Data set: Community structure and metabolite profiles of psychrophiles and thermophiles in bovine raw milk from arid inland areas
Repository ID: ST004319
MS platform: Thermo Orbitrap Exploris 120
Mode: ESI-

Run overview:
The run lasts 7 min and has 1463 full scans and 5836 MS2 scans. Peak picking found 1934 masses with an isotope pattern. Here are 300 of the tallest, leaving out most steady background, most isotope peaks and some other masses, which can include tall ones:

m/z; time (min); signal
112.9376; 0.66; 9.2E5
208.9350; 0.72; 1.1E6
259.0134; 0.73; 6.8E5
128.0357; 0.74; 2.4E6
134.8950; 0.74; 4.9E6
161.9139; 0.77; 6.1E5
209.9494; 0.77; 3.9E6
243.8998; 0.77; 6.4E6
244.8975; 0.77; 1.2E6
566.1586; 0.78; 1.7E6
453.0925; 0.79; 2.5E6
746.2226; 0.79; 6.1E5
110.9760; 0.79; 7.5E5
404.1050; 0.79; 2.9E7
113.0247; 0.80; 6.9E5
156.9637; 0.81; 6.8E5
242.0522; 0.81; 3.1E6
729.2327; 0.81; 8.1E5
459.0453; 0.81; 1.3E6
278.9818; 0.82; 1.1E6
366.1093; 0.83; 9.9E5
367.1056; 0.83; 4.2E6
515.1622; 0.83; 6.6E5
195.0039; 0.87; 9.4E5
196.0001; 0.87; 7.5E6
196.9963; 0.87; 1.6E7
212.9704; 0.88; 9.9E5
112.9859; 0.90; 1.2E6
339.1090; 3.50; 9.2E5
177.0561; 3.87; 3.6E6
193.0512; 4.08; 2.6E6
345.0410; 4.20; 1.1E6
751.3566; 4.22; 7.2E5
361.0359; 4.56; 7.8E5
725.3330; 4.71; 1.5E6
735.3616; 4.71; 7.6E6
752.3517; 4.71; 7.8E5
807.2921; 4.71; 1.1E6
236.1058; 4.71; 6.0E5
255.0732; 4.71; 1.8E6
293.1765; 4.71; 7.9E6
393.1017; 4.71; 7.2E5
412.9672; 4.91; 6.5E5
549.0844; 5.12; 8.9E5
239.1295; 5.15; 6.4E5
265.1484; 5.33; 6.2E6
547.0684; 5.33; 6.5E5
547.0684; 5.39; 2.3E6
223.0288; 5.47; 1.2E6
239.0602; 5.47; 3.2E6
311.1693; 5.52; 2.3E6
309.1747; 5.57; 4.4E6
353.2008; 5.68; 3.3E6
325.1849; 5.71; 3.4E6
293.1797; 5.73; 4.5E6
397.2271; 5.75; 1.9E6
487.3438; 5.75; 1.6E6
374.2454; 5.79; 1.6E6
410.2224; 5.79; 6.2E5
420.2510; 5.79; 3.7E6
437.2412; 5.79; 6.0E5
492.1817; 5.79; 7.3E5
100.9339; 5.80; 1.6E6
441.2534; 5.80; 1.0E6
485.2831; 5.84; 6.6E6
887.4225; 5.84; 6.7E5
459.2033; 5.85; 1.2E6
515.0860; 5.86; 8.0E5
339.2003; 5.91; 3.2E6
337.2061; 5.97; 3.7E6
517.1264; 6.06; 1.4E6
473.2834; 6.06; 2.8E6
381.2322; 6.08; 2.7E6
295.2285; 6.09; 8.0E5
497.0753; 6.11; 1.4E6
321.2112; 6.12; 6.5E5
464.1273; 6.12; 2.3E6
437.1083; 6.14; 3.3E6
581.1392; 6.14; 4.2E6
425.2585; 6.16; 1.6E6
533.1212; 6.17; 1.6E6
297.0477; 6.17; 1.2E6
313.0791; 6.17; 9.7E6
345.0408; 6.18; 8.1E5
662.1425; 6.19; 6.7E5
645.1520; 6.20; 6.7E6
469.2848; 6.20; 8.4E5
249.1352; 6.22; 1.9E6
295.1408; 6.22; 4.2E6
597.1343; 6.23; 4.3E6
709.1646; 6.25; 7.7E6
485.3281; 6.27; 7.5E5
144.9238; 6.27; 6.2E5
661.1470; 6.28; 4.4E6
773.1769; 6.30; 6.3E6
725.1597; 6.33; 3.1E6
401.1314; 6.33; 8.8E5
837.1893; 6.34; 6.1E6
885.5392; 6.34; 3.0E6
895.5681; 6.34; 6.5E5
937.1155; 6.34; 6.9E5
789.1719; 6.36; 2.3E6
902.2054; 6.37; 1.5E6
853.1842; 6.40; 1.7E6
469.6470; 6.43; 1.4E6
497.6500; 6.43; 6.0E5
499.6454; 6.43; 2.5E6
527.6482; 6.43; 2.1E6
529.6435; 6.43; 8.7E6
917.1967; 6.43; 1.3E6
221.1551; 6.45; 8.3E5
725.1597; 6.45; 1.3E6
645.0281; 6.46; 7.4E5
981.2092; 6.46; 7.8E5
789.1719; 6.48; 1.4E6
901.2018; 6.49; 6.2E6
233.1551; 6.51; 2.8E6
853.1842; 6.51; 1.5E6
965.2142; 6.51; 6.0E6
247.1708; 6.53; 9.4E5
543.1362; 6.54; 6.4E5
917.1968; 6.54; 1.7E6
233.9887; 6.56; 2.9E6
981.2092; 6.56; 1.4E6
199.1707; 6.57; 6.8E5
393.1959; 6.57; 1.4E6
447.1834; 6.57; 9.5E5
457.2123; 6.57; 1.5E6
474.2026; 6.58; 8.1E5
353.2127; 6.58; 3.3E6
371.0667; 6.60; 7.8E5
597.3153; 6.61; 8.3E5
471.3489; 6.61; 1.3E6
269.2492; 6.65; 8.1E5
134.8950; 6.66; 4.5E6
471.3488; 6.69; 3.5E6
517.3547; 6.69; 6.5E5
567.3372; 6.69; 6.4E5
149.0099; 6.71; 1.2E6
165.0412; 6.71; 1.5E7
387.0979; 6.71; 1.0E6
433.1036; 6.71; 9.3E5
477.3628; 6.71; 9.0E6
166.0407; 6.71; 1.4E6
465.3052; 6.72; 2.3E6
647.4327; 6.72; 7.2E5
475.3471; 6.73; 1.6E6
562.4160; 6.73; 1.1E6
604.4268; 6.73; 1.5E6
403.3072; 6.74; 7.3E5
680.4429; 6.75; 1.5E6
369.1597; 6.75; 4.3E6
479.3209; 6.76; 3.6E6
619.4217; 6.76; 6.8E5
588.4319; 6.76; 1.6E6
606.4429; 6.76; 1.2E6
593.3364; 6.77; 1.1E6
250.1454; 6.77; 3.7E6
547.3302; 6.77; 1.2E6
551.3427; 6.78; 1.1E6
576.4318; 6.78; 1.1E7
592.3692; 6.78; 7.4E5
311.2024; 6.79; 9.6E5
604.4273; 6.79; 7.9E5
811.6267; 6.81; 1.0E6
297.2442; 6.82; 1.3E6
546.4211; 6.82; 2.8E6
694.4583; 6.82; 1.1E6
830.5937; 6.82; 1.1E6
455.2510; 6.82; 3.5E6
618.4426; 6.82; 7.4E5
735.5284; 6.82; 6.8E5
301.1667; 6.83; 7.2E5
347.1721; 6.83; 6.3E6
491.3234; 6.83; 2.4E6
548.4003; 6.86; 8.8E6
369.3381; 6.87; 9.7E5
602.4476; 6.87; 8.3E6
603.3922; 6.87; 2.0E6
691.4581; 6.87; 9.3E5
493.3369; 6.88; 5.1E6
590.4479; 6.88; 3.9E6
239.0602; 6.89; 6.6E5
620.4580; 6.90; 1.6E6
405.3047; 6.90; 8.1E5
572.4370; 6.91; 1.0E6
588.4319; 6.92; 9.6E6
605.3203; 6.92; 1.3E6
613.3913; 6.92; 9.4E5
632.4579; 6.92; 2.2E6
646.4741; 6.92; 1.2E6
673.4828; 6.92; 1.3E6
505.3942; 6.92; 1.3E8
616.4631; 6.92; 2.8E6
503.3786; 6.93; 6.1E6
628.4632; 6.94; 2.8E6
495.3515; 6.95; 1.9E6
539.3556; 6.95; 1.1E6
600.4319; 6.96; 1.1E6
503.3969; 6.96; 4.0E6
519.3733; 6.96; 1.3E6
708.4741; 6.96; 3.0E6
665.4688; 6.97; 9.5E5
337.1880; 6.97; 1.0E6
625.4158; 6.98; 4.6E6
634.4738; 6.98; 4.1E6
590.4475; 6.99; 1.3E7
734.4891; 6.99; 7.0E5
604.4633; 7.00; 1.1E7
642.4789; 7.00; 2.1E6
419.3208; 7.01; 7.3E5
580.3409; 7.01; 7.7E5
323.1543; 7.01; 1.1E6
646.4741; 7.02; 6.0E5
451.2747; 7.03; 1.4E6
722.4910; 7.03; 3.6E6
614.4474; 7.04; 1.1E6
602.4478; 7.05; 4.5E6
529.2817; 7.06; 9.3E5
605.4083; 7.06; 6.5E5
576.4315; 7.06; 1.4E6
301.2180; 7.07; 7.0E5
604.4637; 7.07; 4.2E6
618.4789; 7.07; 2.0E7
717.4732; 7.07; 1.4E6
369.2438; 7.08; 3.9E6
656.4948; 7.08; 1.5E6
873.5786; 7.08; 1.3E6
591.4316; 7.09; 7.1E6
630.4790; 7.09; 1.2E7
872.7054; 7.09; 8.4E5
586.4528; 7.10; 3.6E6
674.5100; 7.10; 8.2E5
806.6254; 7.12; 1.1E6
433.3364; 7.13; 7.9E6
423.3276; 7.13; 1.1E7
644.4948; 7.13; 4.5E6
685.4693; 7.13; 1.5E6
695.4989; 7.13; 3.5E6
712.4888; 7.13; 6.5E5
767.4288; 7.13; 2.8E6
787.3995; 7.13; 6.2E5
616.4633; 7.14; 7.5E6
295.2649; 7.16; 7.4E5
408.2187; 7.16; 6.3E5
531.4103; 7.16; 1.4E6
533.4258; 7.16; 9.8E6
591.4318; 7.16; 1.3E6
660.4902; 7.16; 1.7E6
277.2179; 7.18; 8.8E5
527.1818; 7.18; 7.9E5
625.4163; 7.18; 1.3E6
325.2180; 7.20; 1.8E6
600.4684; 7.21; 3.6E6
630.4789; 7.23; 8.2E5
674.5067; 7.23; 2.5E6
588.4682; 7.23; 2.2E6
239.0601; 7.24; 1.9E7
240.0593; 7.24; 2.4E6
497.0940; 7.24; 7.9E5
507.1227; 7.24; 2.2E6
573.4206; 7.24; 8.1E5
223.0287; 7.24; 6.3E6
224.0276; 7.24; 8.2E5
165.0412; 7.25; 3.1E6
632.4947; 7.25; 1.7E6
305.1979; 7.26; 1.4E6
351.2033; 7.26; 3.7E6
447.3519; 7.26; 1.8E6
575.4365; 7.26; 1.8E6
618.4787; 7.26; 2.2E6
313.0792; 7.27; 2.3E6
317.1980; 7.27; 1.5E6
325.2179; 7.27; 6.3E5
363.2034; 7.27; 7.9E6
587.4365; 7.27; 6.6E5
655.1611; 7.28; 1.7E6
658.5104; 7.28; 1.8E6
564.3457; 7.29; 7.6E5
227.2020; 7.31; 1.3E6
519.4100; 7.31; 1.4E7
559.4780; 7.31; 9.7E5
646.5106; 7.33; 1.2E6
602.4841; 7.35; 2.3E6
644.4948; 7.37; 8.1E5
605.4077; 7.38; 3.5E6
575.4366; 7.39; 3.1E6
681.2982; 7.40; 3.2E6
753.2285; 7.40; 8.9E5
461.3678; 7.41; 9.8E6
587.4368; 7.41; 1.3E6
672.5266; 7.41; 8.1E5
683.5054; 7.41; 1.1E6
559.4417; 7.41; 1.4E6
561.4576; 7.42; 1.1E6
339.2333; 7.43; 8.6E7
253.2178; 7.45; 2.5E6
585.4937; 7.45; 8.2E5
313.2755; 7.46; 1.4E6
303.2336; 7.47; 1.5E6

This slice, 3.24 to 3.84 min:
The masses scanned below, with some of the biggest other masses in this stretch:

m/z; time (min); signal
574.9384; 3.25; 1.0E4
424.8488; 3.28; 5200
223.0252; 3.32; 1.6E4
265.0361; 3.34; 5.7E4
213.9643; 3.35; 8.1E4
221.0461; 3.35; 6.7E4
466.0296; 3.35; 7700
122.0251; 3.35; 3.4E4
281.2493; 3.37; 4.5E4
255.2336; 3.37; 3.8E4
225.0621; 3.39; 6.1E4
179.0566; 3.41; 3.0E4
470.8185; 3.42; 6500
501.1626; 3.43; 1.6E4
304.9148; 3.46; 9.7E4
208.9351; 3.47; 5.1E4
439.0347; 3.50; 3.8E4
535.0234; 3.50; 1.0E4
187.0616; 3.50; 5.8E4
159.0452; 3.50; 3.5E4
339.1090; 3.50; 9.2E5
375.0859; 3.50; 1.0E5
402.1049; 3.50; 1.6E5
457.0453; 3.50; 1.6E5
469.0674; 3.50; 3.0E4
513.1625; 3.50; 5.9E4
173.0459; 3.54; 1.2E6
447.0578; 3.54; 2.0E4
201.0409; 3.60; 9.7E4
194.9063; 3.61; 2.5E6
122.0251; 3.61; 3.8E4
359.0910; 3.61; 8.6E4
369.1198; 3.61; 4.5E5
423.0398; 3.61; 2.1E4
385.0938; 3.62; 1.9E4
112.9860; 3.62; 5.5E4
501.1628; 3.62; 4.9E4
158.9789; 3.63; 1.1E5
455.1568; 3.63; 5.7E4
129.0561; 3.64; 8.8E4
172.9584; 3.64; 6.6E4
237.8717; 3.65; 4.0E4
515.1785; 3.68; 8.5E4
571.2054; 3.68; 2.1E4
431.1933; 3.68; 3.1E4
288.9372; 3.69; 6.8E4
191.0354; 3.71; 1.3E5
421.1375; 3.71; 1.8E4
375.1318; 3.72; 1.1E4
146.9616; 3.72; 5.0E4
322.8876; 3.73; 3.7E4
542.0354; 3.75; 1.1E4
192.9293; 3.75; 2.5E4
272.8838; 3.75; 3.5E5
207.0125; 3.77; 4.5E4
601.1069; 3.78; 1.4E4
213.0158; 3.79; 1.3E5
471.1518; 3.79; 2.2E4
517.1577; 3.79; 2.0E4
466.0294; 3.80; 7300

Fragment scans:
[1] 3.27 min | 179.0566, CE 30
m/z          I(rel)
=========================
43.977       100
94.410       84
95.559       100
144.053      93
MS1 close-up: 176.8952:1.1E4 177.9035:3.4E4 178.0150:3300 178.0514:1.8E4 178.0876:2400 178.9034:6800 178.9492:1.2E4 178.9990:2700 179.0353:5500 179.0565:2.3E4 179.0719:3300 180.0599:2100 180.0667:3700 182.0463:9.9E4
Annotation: Tentative composition C6H11O6-. A better scan would help confirm this. Much of the strong signal is not assigned to this ion. The spectrum may be mixed.

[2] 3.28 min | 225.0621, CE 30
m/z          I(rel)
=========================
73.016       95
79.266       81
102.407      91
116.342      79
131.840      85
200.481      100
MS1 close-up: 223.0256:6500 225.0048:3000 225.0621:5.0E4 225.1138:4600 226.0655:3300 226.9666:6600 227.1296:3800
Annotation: Tentative composition C7H13O8-. A better scan would help confirm this. Much of the strong signal is not assigned to this ion.

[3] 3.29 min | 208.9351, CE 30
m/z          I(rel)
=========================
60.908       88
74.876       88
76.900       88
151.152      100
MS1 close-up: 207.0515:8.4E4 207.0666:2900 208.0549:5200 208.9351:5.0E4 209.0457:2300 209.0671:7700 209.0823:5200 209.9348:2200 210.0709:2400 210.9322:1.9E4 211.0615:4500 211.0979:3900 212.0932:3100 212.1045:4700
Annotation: Likely inorganic or metal-containing ion.

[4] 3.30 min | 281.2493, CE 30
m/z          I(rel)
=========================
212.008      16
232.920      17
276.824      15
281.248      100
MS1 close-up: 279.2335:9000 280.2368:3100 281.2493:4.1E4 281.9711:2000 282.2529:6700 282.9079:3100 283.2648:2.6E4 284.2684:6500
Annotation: Ion formula C18H33O2-; adduct and structure open.

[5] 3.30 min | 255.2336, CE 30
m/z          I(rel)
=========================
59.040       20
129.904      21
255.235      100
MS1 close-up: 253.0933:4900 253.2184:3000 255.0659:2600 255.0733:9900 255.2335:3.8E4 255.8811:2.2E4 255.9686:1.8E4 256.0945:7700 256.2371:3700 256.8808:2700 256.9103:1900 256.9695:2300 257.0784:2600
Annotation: Tentative composition C16H31O2-. A better scan would help confirm this. The spectrum may be mixed.

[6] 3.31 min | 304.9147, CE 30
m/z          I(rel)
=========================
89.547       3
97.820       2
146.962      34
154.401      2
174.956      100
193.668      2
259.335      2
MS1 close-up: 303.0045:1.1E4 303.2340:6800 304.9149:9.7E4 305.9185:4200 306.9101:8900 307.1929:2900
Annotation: Likely inorganic or metal-containing ion. A better scan would help confirm this.

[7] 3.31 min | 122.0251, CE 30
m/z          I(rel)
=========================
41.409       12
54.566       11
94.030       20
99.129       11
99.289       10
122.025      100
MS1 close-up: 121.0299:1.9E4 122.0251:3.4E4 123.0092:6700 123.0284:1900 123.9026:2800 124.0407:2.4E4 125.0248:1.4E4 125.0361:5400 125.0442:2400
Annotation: Ion formula C6H4NO2-; adduct and structure open. A better scan would help confirm this.

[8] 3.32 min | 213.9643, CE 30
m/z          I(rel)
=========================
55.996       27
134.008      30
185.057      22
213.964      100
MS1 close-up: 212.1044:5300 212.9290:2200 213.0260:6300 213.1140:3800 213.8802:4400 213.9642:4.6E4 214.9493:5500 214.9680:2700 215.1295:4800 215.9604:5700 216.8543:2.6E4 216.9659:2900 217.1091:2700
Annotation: [M-H]- of C7H5NO3S2; best candidate, uncertain: 2-Benzothiazolesulfonic acid, O=S(=O)(O)c1nc2ccccc2s1.

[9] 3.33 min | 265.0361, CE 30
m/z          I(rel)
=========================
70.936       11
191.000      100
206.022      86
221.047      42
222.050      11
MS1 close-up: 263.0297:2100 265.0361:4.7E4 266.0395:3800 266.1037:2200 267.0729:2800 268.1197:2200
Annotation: Ion formula C12H9O7-; adduct and structure open.
Peak assignments: 206.022 C10H6O5-•; 221.047 C11H9O5- loss of CO2

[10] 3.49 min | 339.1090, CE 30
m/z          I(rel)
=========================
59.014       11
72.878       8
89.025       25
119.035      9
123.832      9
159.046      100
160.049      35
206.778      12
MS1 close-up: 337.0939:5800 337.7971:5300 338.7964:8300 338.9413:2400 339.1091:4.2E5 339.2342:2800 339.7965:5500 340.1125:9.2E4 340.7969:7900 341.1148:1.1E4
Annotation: C16H19O8-; most likely C16H20O8 as [M-H]-. No structure assigned.
Peak assignments: 59.014 C2H3O2-; 89.025 C3H5O3-; 119.035 C4H7O4-; 159.046 C10H7O2-

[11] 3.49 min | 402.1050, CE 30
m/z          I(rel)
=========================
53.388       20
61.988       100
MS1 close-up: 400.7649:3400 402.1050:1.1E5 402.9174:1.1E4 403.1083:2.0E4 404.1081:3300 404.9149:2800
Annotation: Appears at about the same time as scan 10, and together they fit one molecule, C16H20O8, as [M-H]- there and [M+NO3]- here. That would make the ion C16H20NO11-.

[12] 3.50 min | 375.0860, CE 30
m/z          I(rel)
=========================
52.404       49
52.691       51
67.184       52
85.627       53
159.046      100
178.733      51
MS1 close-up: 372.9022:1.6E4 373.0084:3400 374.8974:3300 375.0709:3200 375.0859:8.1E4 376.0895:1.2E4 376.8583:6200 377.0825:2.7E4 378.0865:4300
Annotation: Elutes with scan 10, and together they fit one molecule, C16H20O8, as [M-H]- there and [M+Cl]- here. That would make the ion C16H20ClO8-.

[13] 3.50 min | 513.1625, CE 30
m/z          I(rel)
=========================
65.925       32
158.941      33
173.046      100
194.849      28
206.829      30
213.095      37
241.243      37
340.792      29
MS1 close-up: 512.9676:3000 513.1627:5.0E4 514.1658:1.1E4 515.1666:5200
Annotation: Tentative composition C23H29O13-. Much of the strong signal is not assigned to this ion.

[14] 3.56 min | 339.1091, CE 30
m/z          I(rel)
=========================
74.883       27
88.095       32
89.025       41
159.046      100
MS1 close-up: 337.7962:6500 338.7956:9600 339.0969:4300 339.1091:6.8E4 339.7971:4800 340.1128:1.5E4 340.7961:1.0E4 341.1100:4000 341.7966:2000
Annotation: C16H19O8-; most likely C16H20O8 as [M-H]-. No structure assigned.
Peak assignments: 89.025 C3H5O3-; 159.046 C10H7O2-
Ranked candidates for C16H20O8 [M-H]-: O=C1CCC(OC2OC(CO)C(O)C(O)C2O)c2c(O)cccc21 (0.28); O=C1CCC(OC2OC(CO)C(O)C(O)C2O)c2cc(O)ccc21 (0.09); OCC1OC(OC2(O)CC=Cc3cccc(O)c32)C(O)C(O)C1O (0.05); CC1=CC(OC2OC(CO)C(O)C(O)C2O)Oc2cc(O)ccc21 (0.04); not listed (0.54)

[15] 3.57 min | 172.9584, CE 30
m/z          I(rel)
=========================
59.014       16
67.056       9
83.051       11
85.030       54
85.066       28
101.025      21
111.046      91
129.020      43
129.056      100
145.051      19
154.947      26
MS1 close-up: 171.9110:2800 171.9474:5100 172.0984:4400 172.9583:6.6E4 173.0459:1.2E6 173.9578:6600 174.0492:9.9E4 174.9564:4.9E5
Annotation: Formula: undetermined. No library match. The spectrum may be mixed.

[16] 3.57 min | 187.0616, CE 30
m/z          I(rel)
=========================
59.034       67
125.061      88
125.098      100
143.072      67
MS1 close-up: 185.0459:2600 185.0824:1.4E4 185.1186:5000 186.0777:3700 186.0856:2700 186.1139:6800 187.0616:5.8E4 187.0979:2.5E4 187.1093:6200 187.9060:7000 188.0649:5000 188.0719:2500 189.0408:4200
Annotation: C8H11O5-; most likely C8H12O5 as [M-H]-. No structure assigned. Much of the strong signal is not assigned to this ion.

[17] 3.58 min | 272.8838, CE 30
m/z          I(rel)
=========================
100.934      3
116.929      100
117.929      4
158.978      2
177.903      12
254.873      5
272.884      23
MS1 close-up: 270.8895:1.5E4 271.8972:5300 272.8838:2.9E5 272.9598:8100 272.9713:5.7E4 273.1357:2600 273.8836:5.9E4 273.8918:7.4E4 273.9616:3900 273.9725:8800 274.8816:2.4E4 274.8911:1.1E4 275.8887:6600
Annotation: Likely inorganic or metal-containing ion.

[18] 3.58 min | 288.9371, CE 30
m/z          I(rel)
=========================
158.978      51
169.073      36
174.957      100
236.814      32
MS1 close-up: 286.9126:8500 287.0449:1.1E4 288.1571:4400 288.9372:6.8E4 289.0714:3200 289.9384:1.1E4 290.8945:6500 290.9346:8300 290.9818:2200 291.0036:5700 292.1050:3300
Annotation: Likely inorganic or metal-containing ion.

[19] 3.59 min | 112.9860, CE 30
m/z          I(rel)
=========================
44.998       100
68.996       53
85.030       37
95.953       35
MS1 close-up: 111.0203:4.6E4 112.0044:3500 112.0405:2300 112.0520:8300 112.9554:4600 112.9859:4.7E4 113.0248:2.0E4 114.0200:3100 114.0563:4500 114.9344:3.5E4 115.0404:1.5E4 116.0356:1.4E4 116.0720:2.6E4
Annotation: Ion formula C2F3O2-; adduct and structure open. Much of the strong signal is not assigned to this ion.

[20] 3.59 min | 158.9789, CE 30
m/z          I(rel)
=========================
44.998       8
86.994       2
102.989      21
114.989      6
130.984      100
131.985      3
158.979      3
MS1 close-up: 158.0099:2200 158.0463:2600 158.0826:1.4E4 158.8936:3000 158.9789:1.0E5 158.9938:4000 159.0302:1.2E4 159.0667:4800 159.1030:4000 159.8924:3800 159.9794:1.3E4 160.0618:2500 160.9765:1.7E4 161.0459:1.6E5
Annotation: Likely magnesium adduct ion: MgC3H3O6-.

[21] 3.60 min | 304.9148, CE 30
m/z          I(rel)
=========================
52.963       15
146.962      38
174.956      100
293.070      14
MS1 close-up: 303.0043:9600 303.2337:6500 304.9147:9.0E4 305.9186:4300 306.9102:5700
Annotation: Likely inorganic or metal-containing ion.

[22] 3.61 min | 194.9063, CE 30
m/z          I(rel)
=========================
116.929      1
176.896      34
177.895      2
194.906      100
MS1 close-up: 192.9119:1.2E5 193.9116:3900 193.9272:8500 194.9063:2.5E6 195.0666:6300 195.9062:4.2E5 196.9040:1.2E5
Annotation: Likely inorganic or metal-containing ion.

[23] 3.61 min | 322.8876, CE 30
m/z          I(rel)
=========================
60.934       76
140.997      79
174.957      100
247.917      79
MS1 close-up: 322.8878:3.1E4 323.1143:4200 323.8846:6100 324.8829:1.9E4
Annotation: Likely inorganic or metal-containing ion.

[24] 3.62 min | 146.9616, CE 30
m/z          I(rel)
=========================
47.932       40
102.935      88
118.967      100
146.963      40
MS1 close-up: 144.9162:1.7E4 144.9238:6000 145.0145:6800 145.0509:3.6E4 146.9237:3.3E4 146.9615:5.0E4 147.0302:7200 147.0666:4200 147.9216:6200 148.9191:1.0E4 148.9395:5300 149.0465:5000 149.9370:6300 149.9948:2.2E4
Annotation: Likely inorganic or metal-containing ion. A better scan would help confirm this.

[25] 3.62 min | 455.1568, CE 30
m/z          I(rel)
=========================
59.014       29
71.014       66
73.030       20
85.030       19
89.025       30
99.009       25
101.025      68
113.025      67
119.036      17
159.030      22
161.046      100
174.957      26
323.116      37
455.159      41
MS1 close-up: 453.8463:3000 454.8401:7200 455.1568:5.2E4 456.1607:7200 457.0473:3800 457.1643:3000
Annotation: C21H27O11-; most likely C21H28O11 as [M-H]-. No structure assigned.
Peak assignments: 59.014 C2H3O2-; 71.014 C3H3O2-; 73.030 C3H5O2-; 85.030 C4H5O2-; 89.025 C3H5O3-; 99.009 C4H3O3-; 101.025 C4H5O3-; 113.025 C5H5O3-; 119.036 C4H7O4-; 159.030 C6H7O5-; 161.046 C6H9O5-; 455.159 precursor

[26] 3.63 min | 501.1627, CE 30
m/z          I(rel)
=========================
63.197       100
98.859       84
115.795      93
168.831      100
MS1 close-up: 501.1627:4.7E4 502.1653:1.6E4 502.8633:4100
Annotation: Comes out with scan 25, and together they fit one molecule, C21H28O11, as [M-H]- there and [M+HCOO]- here. The ion is then C22H29O13-.

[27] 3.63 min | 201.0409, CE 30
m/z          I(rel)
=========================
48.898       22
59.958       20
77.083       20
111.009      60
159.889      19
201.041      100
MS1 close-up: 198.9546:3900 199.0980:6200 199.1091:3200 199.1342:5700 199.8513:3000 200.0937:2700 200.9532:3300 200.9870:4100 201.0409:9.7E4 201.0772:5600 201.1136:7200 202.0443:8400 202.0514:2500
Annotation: C8H9O6-; most likely C8H10O6 as [M-H]-. No structure assigned.

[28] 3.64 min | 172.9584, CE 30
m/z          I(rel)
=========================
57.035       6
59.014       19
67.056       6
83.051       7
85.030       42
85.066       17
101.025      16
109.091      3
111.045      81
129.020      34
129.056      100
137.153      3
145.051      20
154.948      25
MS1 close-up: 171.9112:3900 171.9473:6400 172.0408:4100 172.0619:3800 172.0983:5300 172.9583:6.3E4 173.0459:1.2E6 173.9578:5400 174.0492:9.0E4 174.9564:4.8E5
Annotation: Formula: undetermined. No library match. The spectrum may be mixed.

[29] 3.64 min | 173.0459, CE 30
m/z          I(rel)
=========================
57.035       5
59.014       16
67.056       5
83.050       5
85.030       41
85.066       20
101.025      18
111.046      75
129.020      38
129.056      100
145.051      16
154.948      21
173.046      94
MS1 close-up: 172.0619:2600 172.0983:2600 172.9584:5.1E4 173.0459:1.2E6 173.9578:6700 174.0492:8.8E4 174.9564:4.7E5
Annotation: Ion formula C7H9O5-; adduct and structure open.
Peak assignments: 57.035 C3H5O-; 59.014 C2H3O2-; 67.056 C5H7-; 83.050 C5H7O- loss of C2H2O4; 85.030 C4H5O2- loss of C3H4O3; 85.066 C5H9O- loss of C2O4; 101.025 C4H5O3- loss of C3H4O2; 111.046 C6H7O2- loss of CH2O3; 129.020 C5H5O4- loss of C2H4O; 129.056 C6H9O3- loss of CO2; 145.051 C6H9O4- loss of CO; 173.046 precursor

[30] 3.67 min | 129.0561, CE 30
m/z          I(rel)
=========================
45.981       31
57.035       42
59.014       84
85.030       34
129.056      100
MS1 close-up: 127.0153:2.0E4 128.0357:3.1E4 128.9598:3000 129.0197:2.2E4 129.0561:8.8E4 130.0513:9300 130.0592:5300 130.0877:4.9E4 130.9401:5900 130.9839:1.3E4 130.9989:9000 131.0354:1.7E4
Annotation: Ion formula C6H9O3-; adduct and structure open.
Peak assignments: 57.035 C3H5O- loss of C3H4O2; 59.014 C2H3O2- loss of C4H6O; 85.030 C4H5O2- loss of C2H4O; 129.056 precursor

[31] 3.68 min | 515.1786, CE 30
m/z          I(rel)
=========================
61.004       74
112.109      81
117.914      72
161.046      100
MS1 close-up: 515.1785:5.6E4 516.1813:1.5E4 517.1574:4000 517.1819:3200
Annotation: Tentative composition C23H31O13-. Much of the strong signal is not assigned to this ion.

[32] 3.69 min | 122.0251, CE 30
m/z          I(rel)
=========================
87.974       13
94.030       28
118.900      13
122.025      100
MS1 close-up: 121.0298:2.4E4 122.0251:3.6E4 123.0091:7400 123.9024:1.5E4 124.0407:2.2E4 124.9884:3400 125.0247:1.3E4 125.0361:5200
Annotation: C6H4NO2-; most likely C6H5NO2 as [M-H]-. No structure assigned.
Peak assignments: 94.030 C5H4NO- loss of CO; 122.025 precursor
Ranked candidates for C6H5NO2 [M-H]-: 5-iminocyclohex-3-ene-1,2-dione, N=C1C=CC(=O)C(=O)C1 (0.10); 2-oxo-1H-pyridine-3-carbaldehyde, O=Cc1ccc[nH]c1=O (0.05); 5-hydroxypyridine-2-carbaldehyde, O=Cc1ccc(O)cn1 (0.03); not listed (0.82)

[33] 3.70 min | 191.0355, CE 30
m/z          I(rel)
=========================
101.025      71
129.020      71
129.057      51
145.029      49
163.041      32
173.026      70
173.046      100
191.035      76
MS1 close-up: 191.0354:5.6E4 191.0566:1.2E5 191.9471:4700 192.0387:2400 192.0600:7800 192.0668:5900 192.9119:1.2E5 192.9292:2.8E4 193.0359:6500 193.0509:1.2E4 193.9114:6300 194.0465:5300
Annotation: Tentative composition C10H7O4-. The spectrum may be mixed.

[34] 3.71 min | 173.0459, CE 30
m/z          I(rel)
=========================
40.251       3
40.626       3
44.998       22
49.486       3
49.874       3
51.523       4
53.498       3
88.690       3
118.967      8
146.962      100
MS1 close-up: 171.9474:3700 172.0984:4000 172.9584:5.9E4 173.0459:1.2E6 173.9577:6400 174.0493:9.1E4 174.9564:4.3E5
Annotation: Tentative composition C7H9O5-. Much of the strong signal is not assigned to this ion.

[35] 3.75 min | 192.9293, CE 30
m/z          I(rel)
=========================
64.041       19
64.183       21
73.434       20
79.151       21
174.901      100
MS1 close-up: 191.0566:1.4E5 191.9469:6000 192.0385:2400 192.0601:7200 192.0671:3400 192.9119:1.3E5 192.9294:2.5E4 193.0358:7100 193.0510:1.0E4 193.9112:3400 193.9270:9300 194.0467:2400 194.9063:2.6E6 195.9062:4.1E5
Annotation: Likely inorganic or metal-containing ion. A better scan would help confirm this. The spectrum may be mixed.

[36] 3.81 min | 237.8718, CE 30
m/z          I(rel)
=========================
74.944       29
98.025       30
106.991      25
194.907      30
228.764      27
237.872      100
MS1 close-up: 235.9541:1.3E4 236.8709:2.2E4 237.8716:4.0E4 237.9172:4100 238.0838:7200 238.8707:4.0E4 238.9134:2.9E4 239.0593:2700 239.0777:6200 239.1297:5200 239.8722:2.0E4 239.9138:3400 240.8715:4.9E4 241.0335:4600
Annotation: Likely inorganic or metal-containing ion.

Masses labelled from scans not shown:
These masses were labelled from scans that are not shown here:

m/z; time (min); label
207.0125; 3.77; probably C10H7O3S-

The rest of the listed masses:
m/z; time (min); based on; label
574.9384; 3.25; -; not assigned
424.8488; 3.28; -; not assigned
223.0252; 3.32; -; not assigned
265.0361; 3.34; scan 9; C12H9O7-
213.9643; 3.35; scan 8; tentatively 2-Benzothiazolesulfonic acid, C7H5NO3S2 [M-H]-, usually a lab contaminant
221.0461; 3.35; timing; probably an in-source fragment of the molecule that gives 265.0361 (C12H9O7-)
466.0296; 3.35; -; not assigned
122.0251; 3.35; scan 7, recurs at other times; probably C6H4NO2- (perhaps background, or a peak's tail)
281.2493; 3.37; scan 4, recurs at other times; probably C18H33O2- (perhaps background, or a peak's tail)
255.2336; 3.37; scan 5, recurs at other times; tentatively C16H31O2- (the spectrum may be mixed) (perhaps background, or a peak's tail)
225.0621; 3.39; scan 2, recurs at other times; tentatively C7H13O8- (the spectrum may be mixed) (perhaps background, or a peak's tail)
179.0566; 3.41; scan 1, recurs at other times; tentatively C6H11O6- (the spectrum may be mixed) (perhaps background, or a peak's tail)
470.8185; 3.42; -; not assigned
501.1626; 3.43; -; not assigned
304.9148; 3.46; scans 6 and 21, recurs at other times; probably an inorganic or metal-containing ion (perhaps background, or a peak's tail)
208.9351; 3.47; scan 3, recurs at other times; probably an inorganic or metal-containing ion (perhaps background, or a peak's tail)
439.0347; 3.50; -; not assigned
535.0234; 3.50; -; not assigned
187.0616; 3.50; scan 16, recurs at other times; probably C8H12O5 [M-H]- (the spectrum may be mixed) (perhaps background, or a peak's tail)
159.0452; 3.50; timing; probably an in-source fragment of the molecule that gives 339.1090 (C16H20O8)
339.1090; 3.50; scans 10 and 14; probably C16H20O8 [M-H]-
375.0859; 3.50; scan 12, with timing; probably [M+Cl]- of the molecule that gives 339.1090 (C16H20O8)
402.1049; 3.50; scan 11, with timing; probably [M+NO3]- of the molecule that gives 339.1090 (C16H20O8)
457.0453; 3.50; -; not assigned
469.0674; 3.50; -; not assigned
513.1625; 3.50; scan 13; tentatively C23H29O13- (the spectrum may be mixed)
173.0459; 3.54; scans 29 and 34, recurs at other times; C7H9O5- (perhaps background, or a peak's tail)
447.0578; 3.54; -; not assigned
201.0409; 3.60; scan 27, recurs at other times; probably C8H10O6 [M-H]- (perhaps background, or a peak's tail)
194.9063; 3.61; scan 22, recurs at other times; probably an inorganic or metal-containing ion (perhaps background, or a peak's tail)
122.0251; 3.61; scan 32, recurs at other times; probably C6H5NO2 [M-H]- (perhaps background, or a peak's tail)
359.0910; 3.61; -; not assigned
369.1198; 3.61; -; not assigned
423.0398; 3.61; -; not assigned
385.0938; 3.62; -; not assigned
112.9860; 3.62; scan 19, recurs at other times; probably C2F3O2- (the spectrum may be mixed) (perhaps background, or a peak's tail)
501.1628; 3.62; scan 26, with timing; probably [M+HCOO]- of the molecule that gives 455.1568 (C21H28O11)
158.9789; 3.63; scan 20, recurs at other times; probably a magnesium adduct ion (perhaps background, or a peak's tail)
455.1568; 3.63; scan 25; probably C21H28O11 [M-H]-
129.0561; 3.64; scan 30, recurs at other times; C6H9O3- (perhaps background, or a peak's tail)
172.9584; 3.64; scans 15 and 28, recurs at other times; not assigned (perhaps background, or a peak's tail)
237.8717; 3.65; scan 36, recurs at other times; probably an inorganic or metal-containing ion (perhaps background, or a peak's tail)
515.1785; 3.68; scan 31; tentatively C23H31O13- (the spectrum may be mixed)
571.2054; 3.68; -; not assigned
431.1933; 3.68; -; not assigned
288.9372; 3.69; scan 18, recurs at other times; probably an inorganic or metal-containing ion (perhaps background, or a peak's tail)
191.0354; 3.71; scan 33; tentatively C10H7O4- (the spectrum may be mixed)
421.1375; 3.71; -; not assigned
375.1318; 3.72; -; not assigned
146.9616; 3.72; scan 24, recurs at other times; probably an inorganic or metal-containing ion (perhaps background, or a peak's tail)
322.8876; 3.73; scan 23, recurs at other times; probably an inorganic or metal-containing ion (perhaps background, or a peak's tail)
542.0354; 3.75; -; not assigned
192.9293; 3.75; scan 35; probably an inorganic or metal-containing ion
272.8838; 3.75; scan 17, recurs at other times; probably an inorganic or metal-containing ion (perhaps background, or a peak's tail)
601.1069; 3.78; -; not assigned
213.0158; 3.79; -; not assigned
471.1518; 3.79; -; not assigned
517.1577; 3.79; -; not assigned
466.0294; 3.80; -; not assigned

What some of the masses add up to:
- At 3.50 min, 4 masses probably come from one molecule, C16H20O8: 339.1090 [M-H]-, 375.0859 [M+Cl]-, 402.1049 [M+NO3]- and 159.0452 fragment.
- At 3.63 min, 2 masses probably come from one molecule, C21H28O11: 455.1568 [M-H]- and 501.1628 [M+HCOO]-.